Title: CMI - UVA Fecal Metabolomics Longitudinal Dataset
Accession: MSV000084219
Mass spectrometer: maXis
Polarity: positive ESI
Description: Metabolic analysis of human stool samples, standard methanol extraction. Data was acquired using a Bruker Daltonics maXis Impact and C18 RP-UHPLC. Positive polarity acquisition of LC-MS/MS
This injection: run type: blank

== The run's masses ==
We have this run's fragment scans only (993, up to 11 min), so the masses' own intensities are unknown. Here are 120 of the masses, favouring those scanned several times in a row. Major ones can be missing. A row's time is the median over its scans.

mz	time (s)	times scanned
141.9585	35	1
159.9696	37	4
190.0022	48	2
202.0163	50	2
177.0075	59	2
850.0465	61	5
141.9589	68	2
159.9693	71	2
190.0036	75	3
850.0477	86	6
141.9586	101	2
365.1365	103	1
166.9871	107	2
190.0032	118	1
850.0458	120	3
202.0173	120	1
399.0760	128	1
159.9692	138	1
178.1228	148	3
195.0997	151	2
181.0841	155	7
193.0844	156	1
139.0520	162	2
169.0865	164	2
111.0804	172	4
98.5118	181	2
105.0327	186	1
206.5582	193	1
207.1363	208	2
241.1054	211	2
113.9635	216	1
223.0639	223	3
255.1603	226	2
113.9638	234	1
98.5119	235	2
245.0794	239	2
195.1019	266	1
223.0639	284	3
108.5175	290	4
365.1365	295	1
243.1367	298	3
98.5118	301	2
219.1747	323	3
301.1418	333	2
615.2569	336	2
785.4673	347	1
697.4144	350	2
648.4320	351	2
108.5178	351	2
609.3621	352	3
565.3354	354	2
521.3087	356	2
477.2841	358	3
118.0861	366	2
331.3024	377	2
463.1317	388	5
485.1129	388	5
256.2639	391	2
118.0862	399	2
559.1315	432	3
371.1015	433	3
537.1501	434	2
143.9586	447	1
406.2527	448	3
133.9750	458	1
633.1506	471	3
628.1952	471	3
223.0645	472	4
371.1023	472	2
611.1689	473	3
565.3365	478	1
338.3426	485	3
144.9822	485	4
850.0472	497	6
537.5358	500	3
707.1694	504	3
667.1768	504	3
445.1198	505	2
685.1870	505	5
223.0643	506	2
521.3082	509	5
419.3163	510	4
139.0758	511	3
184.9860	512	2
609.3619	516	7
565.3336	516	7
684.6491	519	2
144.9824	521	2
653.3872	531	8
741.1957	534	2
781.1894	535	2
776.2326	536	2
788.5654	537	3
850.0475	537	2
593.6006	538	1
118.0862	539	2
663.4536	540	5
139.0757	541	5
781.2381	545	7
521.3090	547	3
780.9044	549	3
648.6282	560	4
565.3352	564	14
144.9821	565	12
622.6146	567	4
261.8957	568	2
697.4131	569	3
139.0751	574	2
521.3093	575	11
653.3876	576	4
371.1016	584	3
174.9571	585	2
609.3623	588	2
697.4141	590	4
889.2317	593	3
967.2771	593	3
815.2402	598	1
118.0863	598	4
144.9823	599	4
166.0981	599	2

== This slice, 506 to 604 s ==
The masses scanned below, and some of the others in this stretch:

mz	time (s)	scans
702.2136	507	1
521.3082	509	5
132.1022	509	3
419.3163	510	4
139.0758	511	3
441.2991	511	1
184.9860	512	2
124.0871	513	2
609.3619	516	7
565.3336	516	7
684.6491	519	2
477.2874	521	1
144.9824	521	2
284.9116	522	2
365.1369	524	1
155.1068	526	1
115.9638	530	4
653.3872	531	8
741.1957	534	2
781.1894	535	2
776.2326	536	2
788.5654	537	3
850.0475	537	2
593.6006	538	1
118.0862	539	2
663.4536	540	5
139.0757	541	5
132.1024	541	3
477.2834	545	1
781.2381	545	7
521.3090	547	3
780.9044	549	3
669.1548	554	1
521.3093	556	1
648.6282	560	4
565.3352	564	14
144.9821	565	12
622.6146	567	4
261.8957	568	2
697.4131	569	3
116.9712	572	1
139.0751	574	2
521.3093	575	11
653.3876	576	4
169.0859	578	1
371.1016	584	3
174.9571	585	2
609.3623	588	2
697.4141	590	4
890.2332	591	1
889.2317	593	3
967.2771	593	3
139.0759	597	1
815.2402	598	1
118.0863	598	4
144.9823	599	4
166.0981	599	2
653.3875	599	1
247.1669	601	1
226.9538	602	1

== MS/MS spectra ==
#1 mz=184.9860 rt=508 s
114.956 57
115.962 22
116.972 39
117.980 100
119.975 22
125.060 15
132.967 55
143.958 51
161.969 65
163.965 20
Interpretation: Likely inorganic or metal-containing ion. Confidence 0.80.

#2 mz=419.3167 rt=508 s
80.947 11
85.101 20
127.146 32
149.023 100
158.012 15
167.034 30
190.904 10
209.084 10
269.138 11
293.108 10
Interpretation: C26H43O4+; most likely C26H42O4 as [M+H]+. No structure assigned. Confidence 0.82. Likely class: Benzene and substituted derivatives.
Structure candidates for C26H42O4 [M+H]+, most likely first:
  Diisononyl phthalate, CC(C)CCCCCCOC(=O)c1ccccc1C(=O)OCCCCCCC(C)C (0.17)
  bis(3,4,4-trimethylhexyl) benzene-1,2-dicarboxylate, CCC(C)(C)C(C)CCOC(=O)c1ccccc1C(=O)OCCC(C)C(C)(C)CC (0.05)
  dinonan-5-yl benzene-1,2-dicarboxylate, CCCCC(CCCC)OC(=O)c1ccccc1C(=O)OC(CCCC)CCCC (0.04)
  Octyl decyl phthalate, CCCCCCCCCCOC(=O)c1ccccc1C(=O)OCCCCCCCC (0.03)
  bis(4,5,5-trimethylhexyl) benzene-1,2-dicarboxylate, CC(CCCOC(=O)c1ccccc1C(=O)OCCCC(C)C(C)(C)C)C(C)(C)C (0.03)
  other (0.68)
Peaks:
  167.034 C8H7O4+
  149.023 C8H5O3+
  85.101 C6H13+

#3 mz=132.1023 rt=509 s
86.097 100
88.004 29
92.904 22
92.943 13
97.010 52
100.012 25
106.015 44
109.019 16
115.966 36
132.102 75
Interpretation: Tentatively Leucine, CC(C)CC(N)C(=O)O or a related isomer (C6H13NO2, [M+H]+). Much of the strong signal is not assigned to this ion.

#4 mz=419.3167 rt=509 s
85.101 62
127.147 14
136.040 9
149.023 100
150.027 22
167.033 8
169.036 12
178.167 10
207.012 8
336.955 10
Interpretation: C26H43O4+; most likely C26H42O4 as [M+H]+. No structure assigned. Confidence 0.90. Likely class: Benzene and substituted derivatives.
Structure candidates for C26H42O4 [M+H]+, most likely first:
  Diisononyl phthalate, CC(C)CCCCCCOC(=O)c1ccccc1C(=O)OCCCCCCC(C)C (0.24)
  Octyl decyl phthalate, CCCCCCCCCCOC(=O)c1ccccc1C(=O)OCCCCCCCC (0.10)
  bis(4,5-dimethylheptyl) benzene-1,2-dicarboxylate, CCC(C)C(C)CCCOC(=O)c1ccccc1C(=O)OCCCC(C)C(C)CC (0.06)
  Dinonyl phthalate, CCCCCCCCCOC(=O)c1ccccc1C(=O)OCCCCCCCCC (0.05)
  Bis(3,5,5-trimethylhexyl) phthalate, CC(CCOC(=O)c1ccccc1C(=O)OCCC(C)CC(C)(C)C)CC(C)(C)C (0.04)
  other (0.51)
Peaks:
  149.023 C8H5O3+
  127.147 C9H19+
  85.101 C6H13+

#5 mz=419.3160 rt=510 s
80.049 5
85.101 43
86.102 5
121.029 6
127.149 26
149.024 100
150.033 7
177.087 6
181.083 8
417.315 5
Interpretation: C26H43O4+; most likely C26H42O4 as [M+H]+. No structure assigned.

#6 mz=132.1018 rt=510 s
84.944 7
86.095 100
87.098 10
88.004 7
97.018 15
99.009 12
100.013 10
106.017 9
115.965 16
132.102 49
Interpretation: Composition C6H14NO2+; not identified further. This scan alone may not settle the call.

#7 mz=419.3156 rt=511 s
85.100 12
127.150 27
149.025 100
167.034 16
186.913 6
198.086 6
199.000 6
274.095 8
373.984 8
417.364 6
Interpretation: C26H43O4+; most likely C26H42O4 as [M+H]+. No structure assigned. Much of the strong signal is not assigned to this ion.

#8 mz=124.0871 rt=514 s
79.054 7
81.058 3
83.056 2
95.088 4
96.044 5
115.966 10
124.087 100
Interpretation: Tentative composition C6H10N3+.

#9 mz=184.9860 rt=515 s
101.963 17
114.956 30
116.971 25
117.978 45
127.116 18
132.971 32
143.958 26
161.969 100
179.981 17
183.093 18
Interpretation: Likely inorganic or metal-containing ion. This scan alone may not settle the call. Confidence 0.76.

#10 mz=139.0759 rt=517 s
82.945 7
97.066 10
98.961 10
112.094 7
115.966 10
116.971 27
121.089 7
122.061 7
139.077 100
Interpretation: Mass differences fit C2H2O to 97.066.

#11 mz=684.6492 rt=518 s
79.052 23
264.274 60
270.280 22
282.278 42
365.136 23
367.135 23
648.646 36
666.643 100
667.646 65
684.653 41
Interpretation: Probably Cer 42:0;O4, C42H85NO5, as [M+H]+.

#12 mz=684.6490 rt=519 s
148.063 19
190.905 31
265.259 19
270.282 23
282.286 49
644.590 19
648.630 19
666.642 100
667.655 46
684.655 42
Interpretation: A weak lead: Cer 42:0;O4, C42H85NO5, [M+H]+. Much of the strong signal is not assigned to this ion.

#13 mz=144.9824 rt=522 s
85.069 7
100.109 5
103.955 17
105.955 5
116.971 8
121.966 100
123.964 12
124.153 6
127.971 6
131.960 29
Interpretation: Likely inorganic or metal-containing ion. Confidence 0.80.

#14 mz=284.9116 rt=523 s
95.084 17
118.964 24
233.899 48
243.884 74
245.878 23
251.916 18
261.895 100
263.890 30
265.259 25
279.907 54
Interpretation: Likely inorganic or metal-containing ion. This scan alone may not settle the call. Confidence 0.74.

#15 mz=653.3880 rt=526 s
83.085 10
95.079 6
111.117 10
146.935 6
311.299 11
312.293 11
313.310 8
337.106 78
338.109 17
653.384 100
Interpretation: Low-mass fragments fit 111.117 C8H15+, 83.085 C6H11+.

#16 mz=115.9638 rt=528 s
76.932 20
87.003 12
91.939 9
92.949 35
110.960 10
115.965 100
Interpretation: Likely inorganic or metal-containing ion. This scan alone may not settle the call. Confidence 0.74.

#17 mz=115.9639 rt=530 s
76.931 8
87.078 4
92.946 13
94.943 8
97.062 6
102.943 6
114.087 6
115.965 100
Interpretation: Likely inorganic or metal-containing ion. This scan alone may not settle the call. Confidence 0.75.

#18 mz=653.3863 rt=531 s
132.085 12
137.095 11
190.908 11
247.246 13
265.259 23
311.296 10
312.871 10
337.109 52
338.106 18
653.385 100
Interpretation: Unknown.

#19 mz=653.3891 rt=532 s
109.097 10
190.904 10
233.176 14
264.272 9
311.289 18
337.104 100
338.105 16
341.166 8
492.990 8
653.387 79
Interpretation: Unknown.

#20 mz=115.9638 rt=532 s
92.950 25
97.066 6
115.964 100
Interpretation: Likely inorganic or metal-containing ion. This scan alone may not settle the call. Confidence 0.73.

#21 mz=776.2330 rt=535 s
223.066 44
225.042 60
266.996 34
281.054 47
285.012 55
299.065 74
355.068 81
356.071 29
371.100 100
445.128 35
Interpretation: No confident match or formula.

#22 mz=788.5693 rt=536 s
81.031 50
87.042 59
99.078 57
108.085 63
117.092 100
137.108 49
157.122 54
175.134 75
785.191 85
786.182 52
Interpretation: Low-mass fragments fit 137.108 C8H13N2+, 117.092 C6H13O2+.

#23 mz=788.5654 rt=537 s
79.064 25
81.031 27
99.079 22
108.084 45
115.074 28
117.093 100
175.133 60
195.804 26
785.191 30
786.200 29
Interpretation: No confident match or formula.

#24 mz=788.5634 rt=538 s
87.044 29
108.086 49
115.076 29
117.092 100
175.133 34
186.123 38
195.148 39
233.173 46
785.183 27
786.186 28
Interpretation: Low-mass fragments fit 117.092 C6H13O2+, 115.076 C6H11O2+, 87.044 C4H7O2+.

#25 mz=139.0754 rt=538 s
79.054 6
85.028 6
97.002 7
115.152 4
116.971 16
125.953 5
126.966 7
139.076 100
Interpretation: Tentative composition C8H11O2+.

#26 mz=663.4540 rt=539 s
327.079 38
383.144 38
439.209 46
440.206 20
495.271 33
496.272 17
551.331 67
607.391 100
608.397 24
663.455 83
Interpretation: [M+H]+ of C42H63O4P; best candidate, uncertain: Tris(2,4-di-tert-butylphenyl)phosphate, CC(C)(C)c1ccc(OP(=O)(Oc2ccc(C(C)(C)C)cc2C(C)(C)C)Oc2ccc(C(C)(C)C)cc2C(C)(C)C)c(C(C)(C)C)c1.

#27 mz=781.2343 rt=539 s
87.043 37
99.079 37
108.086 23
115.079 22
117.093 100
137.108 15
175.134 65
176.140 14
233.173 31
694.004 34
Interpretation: Low-mass fragments fit 137.108 C8H13N2+.

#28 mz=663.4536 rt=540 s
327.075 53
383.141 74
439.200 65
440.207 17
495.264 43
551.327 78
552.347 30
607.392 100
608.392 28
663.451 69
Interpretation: Composition C42H64O4P+; not identified further. This scan alone may not settle the call. Confidence 0.96.
Structure candidates for C42H63O4P [M+H]+, most likely first:
  Tris(2,4-di-tert-butylphenyl)phosphate, CC(C)(C)c1ccc(OP(=O)(Oc2ccc(C(C)(C)C)cc2C(C)(C)C)Oc2ccc(C(C)(C)C)cc2C(C)(C)C)c(C(C)(C)C)c1 (0.18)
  tris(2,6-ditert-butylphenyl) phosphate, CC(C)(C)c1cccc(C(C)(C)C)c1OP(=O)(Oc1c(C(C)(C)C)cccc1C(C)(C)C)Oc1c(C(C)(C)C)cccc1C(C)(C)C (0.03)
  other (0.79)
Peaks:
  663.451 precursor
  607.392 C38H56O4P+
  551.327 C34H48O4P+
  495.264 C30H40O4P+
  383.141 C22H24O4P+

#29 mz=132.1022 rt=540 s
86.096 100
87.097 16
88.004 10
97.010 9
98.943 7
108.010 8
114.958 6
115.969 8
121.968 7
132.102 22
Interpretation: C6H14NO2+; most likely C6H13NO2 as [M+H]+. No structure assigned. Confidence 0.93. Likely class: Carboxylic acids and derivatives. This scan alone may not settle the call.
Structure candidates for C6H13NO2 [M+H]+, most likely first:
  Leucine, CC(C)CC(N)C(=O)O (0.47)
  Isoleucine, CCC(C)C(N)C(=O)O (0.06)
  other (0.47)
Peaks:
  132.102 precursor
  86.096 C5H12N+

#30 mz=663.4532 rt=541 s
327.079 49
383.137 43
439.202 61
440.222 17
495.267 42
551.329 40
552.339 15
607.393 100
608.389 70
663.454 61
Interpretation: Likely Tris(2,4-di-tert-butylphenyl)phosphate, CC(C)(C)c1ccc(OP(=O)(Oc2ccc(C(C)(C)C)cc2C(C)(C)C)Oc2ccc(C(C)(C)C)cc2C(C)(C)C)c(C(C)(C)C)c1 (C42H63O4P, [M+H]+). Confidence 0.72. Likely class: Organic phosphoric acids and derivatives.
Structure candidates for C42H63O4P [M+H]+, most likely first:
  Tris(2,4-di-tert-butylphenyl)phosphate, CC(C)(C)c1ccc(OP(=O)(Oc2ccc(C(C)(C)C)cc2C(C)(C)C)Oc2ccc(C(C)(C)C)cc2C(C)(C)C)c(C(C)(C)C)c1 (0.72)
  other (0.28)
Peaks:
  663.454 precursor
  607.393 C38H56O4P+
  552.339 C34H49O4P+•
  551.329 C34H48O4P+
  495.267 C30H40O4P+
  439.202 C26H32O4P+

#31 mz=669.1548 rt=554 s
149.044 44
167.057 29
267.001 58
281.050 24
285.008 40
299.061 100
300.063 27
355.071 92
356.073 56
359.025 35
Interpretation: Unassigned.

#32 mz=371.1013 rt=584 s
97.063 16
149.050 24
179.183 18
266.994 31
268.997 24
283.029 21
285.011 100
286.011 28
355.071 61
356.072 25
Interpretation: Not annotated.

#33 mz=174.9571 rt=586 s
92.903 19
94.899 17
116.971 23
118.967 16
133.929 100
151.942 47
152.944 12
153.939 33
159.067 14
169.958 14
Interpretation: Likely inorganic or metal-containing ion. This scan alone may not settle the call. Confidence 0.78.

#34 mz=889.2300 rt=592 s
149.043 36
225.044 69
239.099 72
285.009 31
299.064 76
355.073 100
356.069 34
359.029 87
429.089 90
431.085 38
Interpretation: Likely siloxane background ion. Confidence 0.95.

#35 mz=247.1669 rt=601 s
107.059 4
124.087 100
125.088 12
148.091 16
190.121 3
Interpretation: Tentative composition C12H19N6+. This spectrum alone may not be enough to confirm it. Confidence 0.61.
Peaks:
  124.087 C6H10N3+

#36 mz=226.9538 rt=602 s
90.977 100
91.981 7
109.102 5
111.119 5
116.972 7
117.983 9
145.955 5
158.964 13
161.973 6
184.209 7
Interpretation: Likely salt cluster ion. Confidence 0.80.

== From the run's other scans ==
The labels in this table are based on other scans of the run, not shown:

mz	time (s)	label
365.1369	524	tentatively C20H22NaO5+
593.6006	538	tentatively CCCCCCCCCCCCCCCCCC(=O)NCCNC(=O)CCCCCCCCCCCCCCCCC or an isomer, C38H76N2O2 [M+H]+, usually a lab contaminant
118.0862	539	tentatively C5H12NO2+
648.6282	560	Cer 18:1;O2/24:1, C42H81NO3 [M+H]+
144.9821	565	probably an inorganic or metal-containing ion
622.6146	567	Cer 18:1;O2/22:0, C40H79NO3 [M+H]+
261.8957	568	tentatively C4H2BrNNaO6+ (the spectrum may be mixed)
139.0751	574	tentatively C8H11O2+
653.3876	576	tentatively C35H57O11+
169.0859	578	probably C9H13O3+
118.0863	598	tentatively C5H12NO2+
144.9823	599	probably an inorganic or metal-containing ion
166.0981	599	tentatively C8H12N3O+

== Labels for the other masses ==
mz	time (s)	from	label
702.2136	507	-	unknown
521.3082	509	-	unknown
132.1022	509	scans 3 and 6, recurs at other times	tentatively Leucine or an isomer, C6H13NO2 [M+H]+ (the spectrum may be mixed) (perhaps background, or a peak's tail)
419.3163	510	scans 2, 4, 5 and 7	probably C26H42O4 [M+H]+
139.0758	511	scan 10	unknown
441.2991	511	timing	probably [M+Na]+ of the molecule that gives 419.3163 (C26H42O4)
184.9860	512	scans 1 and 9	probably an inorganic or metal-containing ion
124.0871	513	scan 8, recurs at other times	tentatively C6H10N3+ (perhaps background, or a peak's tail)
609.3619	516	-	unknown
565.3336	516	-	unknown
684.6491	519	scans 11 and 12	likely Cer 42:0;O4, C42H85NO5 [M+H]+
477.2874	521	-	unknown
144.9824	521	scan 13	probably an inorganic or metal-containing ion
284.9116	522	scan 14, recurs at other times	probably an inorganic or metal-containing ion (perhaps background, or a peak's tail)
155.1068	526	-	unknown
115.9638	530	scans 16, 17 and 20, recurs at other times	probably an inorganic or metal-containing ion (perhaps background, or a peak's tail)
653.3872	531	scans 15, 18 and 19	unknown
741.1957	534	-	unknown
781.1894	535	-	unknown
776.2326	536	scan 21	unknown
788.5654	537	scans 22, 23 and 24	unknown
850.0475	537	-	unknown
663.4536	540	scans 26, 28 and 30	likely Tris(2,4-di-tert-butylphenyl)phosphate, C42H63O4P [M+H]+, usually a lab contaminant
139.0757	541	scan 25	tentatively C8H11O2+
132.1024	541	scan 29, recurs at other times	probably C6H13NO2 [M+H]+ (perhaps background, or a peak's tail)
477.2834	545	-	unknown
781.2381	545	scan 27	unknown
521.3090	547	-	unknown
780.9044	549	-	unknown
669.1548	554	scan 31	unknown
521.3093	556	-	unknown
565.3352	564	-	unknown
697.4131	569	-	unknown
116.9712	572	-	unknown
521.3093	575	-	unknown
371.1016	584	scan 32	unknown
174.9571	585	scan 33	probably an inorganic or metal-containing ion
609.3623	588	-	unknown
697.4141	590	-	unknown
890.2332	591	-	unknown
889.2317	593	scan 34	probably a siloxane background ion
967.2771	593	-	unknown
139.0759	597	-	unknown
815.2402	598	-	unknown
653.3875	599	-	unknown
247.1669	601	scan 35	tentatively C12H19N6+
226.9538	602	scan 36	probably a salt cluster ion

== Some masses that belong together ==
- At 510 s, 2 masses probably come from one molecule, C26H42O4: 419.3163 [M+H]+ and 441.2991 [M+Na]+.